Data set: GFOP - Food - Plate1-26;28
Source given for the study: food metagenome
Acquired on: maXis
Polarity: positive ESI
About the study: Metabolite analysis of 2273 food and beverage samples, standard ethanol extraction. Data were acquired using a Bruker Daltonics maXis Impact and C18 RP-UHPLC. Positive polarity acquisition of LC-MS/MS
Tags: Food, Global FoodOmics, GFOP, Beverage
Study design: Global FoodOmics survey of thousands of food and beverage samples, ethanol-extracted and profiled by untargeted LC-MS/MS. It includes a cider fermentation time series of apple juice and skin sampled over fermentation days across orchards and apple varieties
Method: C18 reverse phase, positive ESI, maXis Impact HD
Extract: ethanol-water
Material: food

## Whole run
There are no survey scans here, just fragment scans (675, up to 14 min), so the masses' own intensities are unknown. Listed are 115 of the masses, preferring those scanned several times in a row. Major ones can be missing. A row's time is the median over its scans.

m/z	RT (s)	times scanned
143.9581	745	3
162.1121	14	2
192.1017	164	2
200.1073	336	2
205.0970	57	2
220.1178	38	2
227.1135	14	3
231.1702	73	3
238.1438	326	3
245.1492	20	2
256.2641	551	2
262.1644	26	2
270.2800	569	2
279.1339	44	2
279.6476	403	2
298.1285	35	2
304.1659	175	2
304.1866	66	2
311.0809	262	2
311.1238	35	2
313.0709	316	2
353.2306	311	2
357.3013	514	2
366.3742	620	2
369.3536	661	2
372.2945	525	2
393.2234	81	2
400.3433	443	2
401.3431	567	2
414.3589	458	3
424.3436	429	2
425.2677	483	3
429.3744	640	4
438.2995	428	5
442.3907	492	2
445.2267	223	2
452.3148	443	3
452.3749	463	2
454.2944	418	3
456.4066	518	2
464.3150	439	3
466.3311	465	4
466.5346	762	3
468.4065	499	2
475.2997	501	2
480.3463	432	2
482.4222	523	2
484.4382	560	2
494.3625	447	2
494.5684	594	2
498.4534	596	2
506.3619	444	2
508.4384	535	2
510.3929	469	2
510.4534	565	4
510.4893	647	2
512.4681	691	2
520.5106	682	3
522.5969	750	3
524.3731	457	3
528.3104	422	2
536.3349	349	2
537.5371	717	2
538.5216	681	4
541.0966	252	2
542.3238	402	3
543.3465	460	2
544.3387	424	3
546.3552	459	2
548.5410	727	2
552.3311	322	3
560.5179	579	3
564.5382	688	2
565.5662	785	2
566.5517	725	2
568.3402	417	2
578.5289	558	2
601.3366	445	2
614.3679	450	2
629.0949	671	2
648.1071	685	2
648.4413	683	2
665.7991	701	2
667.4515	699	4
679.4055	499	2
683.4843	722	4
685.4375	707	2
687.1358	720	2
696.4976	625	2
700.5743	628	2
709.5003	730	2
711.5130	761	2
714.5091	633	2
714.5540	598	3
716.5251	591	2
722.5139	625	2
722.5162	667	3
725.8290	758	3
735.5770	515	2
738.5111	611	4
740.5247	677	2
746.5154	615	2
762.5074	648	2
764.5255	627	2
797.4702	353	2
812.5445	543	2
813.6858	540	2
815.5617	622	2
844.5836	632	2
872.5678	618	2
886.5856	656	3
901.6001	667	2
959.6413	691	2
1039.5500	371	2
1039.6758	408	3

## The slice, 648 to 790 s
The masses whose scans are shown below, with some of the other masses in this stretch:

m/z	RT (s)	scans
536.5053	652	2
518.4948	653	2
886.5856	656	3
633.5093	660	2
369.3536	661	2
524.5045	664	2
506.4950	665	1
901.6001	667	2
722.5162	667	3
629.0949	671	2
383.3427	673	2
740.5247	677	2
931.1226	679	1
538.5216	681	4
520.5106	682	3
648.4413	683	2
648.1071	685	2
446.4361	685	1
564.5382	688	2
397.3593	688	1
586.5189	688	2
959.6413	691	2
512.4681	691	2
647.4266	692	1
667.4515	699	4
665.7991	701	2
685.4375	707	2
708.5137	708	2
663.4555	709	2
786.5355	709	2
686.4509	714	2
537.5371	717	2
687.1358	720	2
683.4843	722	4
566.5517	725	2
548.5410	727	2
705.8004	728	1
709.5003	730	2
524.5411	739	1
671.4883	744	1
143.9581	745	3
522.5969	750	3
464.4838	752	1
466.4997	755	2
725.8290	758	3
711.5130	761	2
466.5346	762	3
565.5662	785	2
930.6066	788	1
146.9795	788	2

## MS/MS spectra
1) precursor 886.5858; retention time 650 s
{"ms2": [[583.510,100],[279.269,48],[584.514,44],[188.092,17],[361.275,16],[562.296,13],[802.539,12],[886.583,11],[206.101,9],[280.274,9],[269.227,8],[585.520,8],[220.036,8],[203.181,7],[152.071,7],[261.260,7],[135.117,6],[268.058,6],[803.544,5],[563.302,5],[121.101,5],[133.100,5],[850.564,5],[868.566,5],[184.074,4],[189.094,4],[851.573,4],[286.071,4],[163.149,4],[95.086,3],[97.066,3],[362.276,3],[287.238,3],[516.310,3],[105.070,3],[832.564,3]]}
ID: [M+H]+ of C47H84NO12P; a weak lead is CCCCCC=CCC=CCC=CCC=CCCCC(=O)OC(COC=CCCCCCCCCCCCCCC)COP(=O)(O)OCCNCC1(O)OCC(O)C(O)C1O or something close to it. Likely class: Glycerophospholipids.
Peak assignments:
m/z 886.583 C47H85NO12P+ (precursor)
m/z 868.566 C47H83NO11P+ loss of H2O
m/z 583.510 C39H67O3+
m/z 562.296 C23H49NO12P+
m/z 361.275 C23H37O3+
m/z 279.269 C19H35O+
m/z 269.227 C20H29+
m/z 261.260 C19H33+
m/z 220.036 C7H11NO5P+
m/z 206.101 C8H16NO5+
m/z 203.181 C15H23+
m/z 188.092 C8H14NO4+
m/z 184.074 C5H15NO4P+
m/z 152.071 C8H10NO2+
m/z 135.117 C10H15+
m/z 133.100 C10H13+
m/z 121.101 C9H13+

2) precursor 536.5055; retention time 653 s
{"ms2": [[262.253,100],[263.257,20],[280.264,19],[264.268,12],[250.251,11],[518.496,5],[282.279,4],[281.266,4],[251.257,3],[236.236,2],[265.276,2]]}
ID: A weak lead: Cer 34:2;O2, C34H65NO3, [M+H]+.
Peak assignments:
m/z 518.496 C34H64NO2+ loss of H2O
m/z 280.264 C18H34NO+
m/z 264.268 C18H34N+
m/z 262.253 C18H32N+
m/z 250.251 C17H32N+

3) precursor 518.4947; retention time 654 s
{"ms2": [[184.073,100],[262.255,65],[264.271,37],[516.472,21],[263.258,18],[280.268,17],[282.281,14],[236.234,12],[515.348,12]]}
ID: Appears at about the same time as scan 2, and together they fit one molecule, C34H65NO3, as [M+H]+ there and [M+H-H2O]+ here. Cer 34:2;O2, C34H65NO3, [M+H-H2O]+; ceramide by its class-specific fragments.
Peak assignments:
m/z 282.281 C18H36NO+
m/z 262.255 C18H32N+

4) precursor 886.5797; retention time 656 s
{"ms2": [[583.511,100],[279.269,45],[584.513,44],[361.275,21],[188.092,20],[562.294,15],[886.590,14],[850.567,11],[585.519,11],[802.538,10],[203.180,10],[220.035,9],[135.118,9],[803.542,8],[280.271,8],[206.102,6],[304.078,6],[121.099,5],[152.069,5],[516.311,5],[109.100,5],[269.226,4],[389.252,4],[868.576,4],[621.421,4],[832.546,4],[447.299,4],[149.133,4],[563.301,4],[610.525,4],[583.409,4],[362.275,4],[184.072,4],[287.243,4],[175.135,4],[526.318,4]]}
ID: [M+H]+ of C47H84NO12P; a weak lead is CCCCCC=CCC=CCC=CCC=CCCCC(=O)OC(COC=CCCCCCCCCCCCCCC)COP(=O)(O)OCCNCC1(O)OCC(O)C(O)C1O or something close to it. Likely class: Glycerophospholipids.
Peak assignments:
m/z 886.590 C47H85NO12P+ (precursor)
m/z 868.576 C47H83NO11P+ loss of H2O
m/z 832.546 C47H79NO9P+ loss of 3 H2O
m/z 803.542 C43H80O11P+ loss of C4H5NO
m/z 802.538 C46H77NO8P+
m/z 583.511 C39H67O3+
m/z 562.294 C23H49NO12P+
m/z 516.311 C26H47NO7P+
m/z 389.252 C20H37O7+
m/z 361.275 C23H37O3+
m/z 279.269 C19H35O+
m/z 269.226 C20H29+
m/z 206.102 C8H16NO5+
m/z 203.180 C15H23+
m/z 188.092 C8H14NO4+
m/z 149.133 C11H17+
m/z 135.118 C10H15+
m/z 109.100 C8H13+

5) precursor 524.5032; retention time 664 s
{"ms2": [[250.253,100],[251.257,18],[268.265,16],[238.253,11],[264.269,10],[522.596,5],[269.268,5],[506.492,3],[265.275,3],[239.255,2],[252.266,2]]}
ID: C33H66NO3+; most likely C33H65NO3 as [M+H]+. No structure assigned. Likely class: Sphingolipids.
Peak assignments:
m/z 268.265 C17H34NO+
m/z 264.269 C18H34N+
m/z 250.253 C17H32N+
m/z 238.253 C16H32N+

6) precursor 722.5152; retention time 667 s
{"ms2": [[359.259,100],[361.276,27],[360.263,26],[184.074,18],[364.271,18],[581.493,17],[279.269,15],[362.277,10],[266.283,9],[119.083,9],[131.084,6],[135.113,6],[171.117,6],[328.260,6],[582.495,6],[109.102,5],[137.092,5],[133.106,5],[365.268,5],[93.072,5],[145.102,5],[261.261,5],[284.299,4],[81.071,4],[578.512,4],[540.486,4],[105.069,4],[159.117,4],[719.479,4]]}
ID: Composition C41H73NO7P+; not identified further. Likely class: Glycerophospholipids.
Peak assignments:
m/z 581.493 C39H65O3+
m/z 578.512 C36H68NO4+
m/z 365.268 C22H37O4+
m/z 359.259 C23H35O3+
m/z 279.269 C19H35O+
m/z 266.283 C18H36N+
m/z 184.074 C5H15NO4P+
m/z 171.117 C13H15+
m/z 145.102 C11H13+
m/z 109.102 C8H13+
m/z 81.071 C6H9+

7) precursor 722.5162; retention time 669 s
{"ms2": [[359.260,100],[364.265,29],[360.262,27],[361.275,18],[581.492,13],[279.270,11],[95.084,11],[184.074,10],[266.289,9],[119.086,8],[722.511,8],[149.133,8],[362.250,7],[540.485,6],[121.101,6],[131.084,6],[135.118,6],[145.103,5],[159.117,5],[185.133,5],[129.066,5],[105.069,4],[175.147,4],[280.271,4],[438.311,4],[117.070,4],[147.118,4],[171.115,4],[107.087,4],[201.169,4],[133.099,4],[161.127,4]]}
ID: Composition C41H73NO7P+; not identified further. Likely class: Glycerophospholipids.
Peak assignments:
m/z 722.511 C41H73NO7P+ (precursor)
m/z 581.492 C39H65O3+
m/z 438.311 C25H45NO3P+
m/z 364.265 C25H34NO+
m/z 362.250 C25H32NO+
m/z 361.275 C23H37O3+
m/z 279.270 C19H35O+
m/z 185.133 C14H17+
m/z 184.074 C5H15NO4P+
m/z 175.147 C13H19+
m/z 159.117 C12H15+
m/z 149.133 C11H17+
m/z 147.118 C11H15+
m/z 135.118 C10H15+
m/z 131.084 C10H11+
m/z 121.101 C9H13+
m/z 119.086 C9H11+
m/z 117.070 C9H9+
m/z 105.069 C8H9+
m/z 95.084 C7H11+

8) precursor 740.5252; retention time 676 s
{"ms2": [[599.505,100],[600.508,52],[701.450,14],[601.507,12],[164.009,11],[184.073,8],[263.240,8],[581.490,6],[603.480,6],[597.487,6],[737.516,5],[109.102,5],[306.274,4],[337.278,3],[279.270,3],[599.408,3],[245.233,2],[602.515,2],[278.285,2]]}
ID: Composition C41H75NO8P+; not identified further. Likely class: Glycerophospholipids.
Peak assignments:
m/z 600.508 C35H71NO4P+
m/z 599.505 C39H67O4+
m/z 184.073 C5H15NO4P+
m/z 109.102 C8H13+

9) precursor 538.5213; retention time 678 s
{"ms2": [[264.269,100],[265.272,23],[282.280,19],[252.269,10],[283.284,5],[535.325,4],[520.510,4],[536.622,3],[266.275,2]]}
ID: The fragments point to ceramide: Cer 18:1;O2/16:0, C34H67NO3, [M+H]+.
Peak assignments:
m/z 282.280 C18H36NO+
m/z 264.269 C18H34N+
m/z 252.269 C17H34N+

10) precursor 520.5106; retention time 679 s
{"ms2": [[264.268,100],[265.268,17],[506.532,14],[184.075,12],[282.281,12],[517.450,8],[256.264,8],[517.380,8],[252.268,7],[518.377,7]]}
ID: Appears at about the same time as scan 9, and the two masses fit one molecule, C34H67NO3, as [M+H]+ there and [M+H-H2O]+ here. ceramide; Cer 18:1;O2/16:0; C34H67NO3; [M+H-H2O]+.
Peak assignments:
m/z 282.281 C18H36NO+
m/z 264.268 C18H34N+
m/z 256.264 C16H34NO+
m/z 252.268 C17H34N+

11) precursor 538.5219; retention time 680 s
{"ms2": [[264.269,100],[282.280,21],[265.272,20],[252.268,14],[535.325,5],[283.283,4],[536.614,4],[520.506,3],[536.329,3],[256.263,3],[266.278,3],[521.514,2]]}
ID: The fragments point to ceramide: Cer 18:1;O2/16:0, C34H67NO3, [M+H]+.
Peak assignments:
m/z 282.280 C18H36NO+
m/z 264.269 C18H34N+
m/z 252.268 C17H34N+

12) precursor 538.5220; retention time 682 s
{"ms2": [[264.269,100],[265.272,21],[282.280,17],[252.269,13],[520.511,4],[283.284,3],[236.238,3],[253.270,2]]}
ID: [M+H]+ of Cer 18:1;O2/16:0, C34H67NO3 (rule-based lipid annotation). Double-bond positions are not determined.
Peak assignments:
m/z 282.280 C18H36NO+
m/z 264.269 C18H34N+
m/z 252.269 C17H34N+

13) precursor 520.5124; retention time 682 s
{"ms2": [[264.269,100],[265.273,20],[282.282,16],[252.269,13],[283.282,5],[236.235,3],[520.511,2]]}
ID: Comes out with scan 9, and together they fit one molecule, C34H67NO3, as [M+H]+ there and [M+H-H2O]+ here. ceramide; Cer 18:1;O2/16:0; C34H67NO3; [M+H-H2O]+. Double-bond positions are not determined.
Peak assignments:
m/z 520.511 C34H66NO2+ (precursor)
m/z 264.269 C18H34N+
m/z 252.269 C17H34N+

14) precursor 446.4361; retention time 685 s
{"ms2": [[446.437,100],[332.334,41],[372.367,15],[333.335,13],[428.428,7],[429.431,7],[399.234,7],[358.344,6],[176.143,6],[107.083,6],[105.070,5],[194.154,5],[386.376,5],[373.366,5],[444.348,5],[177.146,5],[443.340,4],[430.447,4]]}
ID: Tentative composition C30H56NO+.
Peak assignments:
m/z 446.437 C30H56NO+ (precursor)
m/z 428.428 C30H54N+ loss of H2O
m/z 386.376 C27H48N+ loss of C3H8O
m/z 358.344 C25H44N+ loss of C5H12O
m/z 332.334 C23H42N+
m/z 194.154 C12H20NO+
m/z 176.143 C12H18N+
m/z 105.070 C8H9+

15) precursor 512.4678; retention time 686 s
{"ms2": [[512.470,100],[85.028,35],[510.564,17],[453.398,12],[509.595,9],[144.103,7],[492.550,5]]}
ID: [M+H]+ of CAR 24:0, C31H61NO4 (rule-based lipid annotation).
Peak assignments:
m/z 512.470 C31H62NO4+ (precursor)
m/z 144.103 C7H14NO2+
m/z 85.028 C4H5O2+

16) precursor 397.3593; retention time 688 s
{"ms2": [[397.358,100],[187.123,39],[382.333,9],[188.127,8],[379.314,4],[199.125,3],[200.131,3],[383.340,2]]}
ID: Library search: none. Ranked ion formulas (unconfirmed): C27H45N2+ 0.51. Top candidate: [M+H]+ of C27H44N2. If C27H45N2+: fragment formulas: 383.340 C26H43N2+, 199.125 C13H15N2+, 187.123 C12H15N2+.

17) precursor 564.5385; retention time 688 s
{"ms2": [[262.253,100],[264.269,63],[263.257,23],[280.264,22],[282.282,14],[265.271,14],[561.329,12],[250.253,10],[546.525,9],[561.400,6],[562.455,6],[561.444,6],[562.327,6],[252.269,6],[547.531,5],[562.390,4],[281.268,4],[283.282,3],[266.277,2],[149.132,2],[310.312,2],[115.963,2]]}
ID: Fragments are those of a ceramide. Mass fits Cer 36:2;O2, C36H69NO3, as [M+H]+.
Peak assignments:
m/z 546.525 C36H68NO2+ loss of H2O
m/z 280.264 C18H34NO+
m/z 264.269 C18H34N+
m/z 262.253 C18H32N+
m/z 252.269 C17H34N+
m/z 250.253 C17H32N+

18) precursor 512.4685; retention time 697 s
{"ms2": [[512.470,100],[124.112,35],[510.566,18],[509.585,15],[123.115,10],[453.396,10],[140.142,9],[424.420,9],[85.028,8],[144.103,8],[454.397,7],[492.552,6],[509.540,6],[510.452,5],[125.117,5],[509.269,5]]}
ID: Tentative composition C31H62NO4+.

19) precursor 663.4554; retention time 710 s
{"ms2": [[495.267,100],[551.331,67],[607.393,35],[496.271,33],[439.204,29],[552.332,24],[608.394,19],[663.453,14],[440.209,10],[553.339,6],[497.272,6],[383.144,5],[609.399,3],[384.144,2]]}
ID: Tris(2,4-di-tert-butylphenyl)phosphate, C42H63O4P, [M+H]+, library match (level 2). SMILES CC(C)(C)c1ccc(OP(=O)(Oc2ccc(C(C)(C)C)cc2C(C)(C)C)Oc2ccc(C(C)(C)C)cc2C(C)(C)C)c(C(C)(C)C)c1.
Peak assignments:
m/z 663.453 C42H64O4P+ (precursor)
m/z 607.393 C38H56O4P+ loss of C4H8
m/z 551.331 C34H48O4P+
m/z 495.267 C30H40O4P+
m/z 439.204 C26H32O4P+

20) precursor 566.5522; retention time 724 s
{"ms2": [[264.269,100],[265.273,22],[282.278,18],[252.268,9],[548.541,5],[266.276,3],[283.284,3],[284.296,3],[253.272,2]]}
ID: Cer 18:1;O2/18:0, C36H71NO3, [M+H]+; ceramide by its class-specific fragments.
Peak assignments:
m/z 548.541 C36H70NO2+ loss of H2O
m/z 282.278 C18H36NO+
m/z 264.269 C18H34N+
m/z 252.268 C17H34N+

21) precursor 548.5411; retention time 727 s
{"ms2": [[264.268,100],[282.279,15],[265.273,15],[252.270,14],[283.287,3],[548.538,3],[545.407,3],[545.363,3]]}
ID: Comes out with scan 20, and the two masses fit one molecule, C36H71NO3, as [M+H]+ there and [M+H-H2O]+ here. Level 3: Cer 18:1;O2/18:0 | C36H71NO3 | [M+H-H2O]+.
Peak assignments:
m/z 548.538 C36H70NO2+ (precursor)
m/z 282.279 C18H36NO+
m/z 264.268 C18H34N+
m/z 252.270 C17H34N+

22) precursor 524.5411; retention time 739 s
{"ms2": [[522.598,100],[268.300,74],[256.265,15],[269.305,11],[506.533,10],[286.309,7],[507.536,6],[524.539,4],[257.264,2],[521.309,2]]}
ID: C34H70NO2+; most likely C34H69NO2 as [M+H]+. No structure assigned.

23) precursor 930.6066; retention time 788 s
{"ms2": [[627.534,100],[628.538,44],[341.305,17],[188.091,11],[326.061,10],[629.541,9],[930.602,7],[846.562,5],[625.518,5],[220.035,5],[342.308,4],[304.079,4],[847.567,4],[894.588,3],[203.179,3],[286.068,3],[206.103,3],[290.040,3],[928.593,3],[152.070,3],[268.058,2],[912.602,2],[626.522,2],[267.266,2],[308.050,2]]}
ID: C49H89NO13P+; most likely C49H88NO13P as [M+H]+. No structure assigned. Likely class: Glycerophospholipids.
Peak assignments:
m/z 930.602 C49H89NO13P+ (precursor)
m/z 846.562 C48H81NO9P+
m/z 627.534 C41H71O4+
m/z 341.305 C21H41O3+
m/z 220.035 C7H11NO5P+
m/z 188.091 C8H14NO4+

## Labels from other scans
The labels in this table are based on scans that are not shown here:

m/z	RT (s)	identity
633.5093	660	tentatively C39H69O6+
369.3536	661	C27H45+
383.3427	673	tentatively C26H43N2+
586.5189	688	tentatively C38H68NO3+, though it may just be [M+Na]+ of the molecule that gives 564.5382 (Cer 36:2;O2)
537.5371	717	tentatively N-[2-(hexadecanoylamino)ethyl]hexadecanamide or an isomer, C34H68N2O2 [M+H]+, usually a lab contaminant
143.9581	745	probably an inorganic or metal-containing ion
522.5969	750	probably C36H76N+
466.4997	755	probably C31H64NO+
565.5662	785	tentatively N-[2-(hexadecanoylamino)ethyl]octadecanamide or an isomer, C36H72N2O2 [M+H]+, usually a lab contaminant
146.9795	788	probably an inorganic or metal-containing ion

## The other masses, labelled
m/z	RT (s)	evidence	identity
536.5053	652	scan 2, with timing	probably [M+H]+ of the molecule that gives 518.4948 (Cer 34:2;O2)
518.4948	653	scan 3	Cer 34:2;O2, C34H65NO3 [M+H-H2O]+
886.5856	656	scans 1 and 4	tentatively CCCCCC=CCC=CCC=CCC=CCCCC(=O)OC(COC=CCCCCCCCCCCCCCC)COP(=O)(O)OCCNCC1(O)OCC(O)C(O)C1O or an isomer, C47H84NO12P [M+H]+
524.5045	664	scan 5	probably C33H65NO3 [M+H]+
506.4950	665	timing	probably [M+H-H2O]+ of the molecule that gives 524.5045 (C33H65NO3)
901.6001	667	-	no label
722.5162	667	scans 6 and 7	C41H73NO7P+
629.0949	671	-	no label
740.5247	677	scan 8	C41H75NO8P+
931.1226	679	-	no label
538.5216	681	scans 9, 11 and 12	Cer 18:1;O2/16:0, C34H67NO3 [M+H]+
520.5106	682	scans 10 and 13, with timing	probably [M+H-H2O]+ of the molecule that gives 538.5216 (Cer 18:1;O2/16:0)
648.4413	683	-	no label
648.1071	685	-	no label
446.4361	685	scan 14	tentatively C30H56NO+
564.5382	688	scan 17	Cer 36:2;O2, C36H69NO3 [M+H]+
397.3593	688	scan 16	no label
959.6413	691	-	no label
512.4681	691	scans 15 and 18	CAR 24:0, C31H61NO4 [M+H]+
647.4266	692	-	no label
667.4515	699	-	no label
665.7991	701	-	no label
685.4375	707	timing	probably [M+Na]+ of the molecule that gives 663.4555 (putatively Tris(2,4-di-tert-butylphenyl)phosphate), usually a lab contaminant
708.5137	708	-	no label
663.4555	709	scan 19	putatively Tris(2,4-di-tert-butylphenyl)phosphate, C42H63O4P [M+H]+, usually a lab contaminant
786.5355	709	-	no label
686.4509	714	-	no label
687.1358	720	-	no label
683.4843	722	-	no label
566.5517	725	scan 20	Cer 18:1;O2/18:0, C36H71NO3 [M+H]+
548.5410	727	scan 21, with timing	probably [M+H-H2O]+ of the molecule that gives 566.5517 (Cer 18:1;O2/18:0)
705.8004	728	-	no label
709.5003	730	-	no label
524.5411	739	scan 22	probably C34H69NO2 [M+H]+
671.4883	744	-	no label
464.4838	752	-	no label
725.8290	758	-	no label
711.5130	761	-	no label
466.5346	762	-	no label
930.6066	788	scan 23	probably C49H88NO13P [M+H]+

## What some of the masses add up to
- At 653 s, 2 masses probably come from one molecule, Cer 34:2;O2 (C34H65NO3): 518.4948 [M+H-H2O]+ and 536.5053 [M+H]+.
- At 664 s, 2 masses probably come from one molecule, C33H65NO3: 524.5045 [M+H]+ and 506.4950 [M+H-H2O]+.
- At 681 s, 2 masses probably come from one molecule, Cer 18:1;O2/16:0 (C34H67NO3): 538.5216 [M+H]+ and 520.5106 [M+H-H2O]+.
- At 709 s, 2 masses probably come from one molecule, putatively Tris(2,4-di-tert-butylphenyl)phosphate (C42H63O4P), usually a lab contaminant: 663.4555 [M+H]+ and 685.4375 [M+Na]+.
- At 725 s, 2 masses probably come from one molecule, Cer 18:1;O2/18:0 (C36H71NO3): 566.5517 [M+H]+ and 548.5410 [M+H-H2O]+.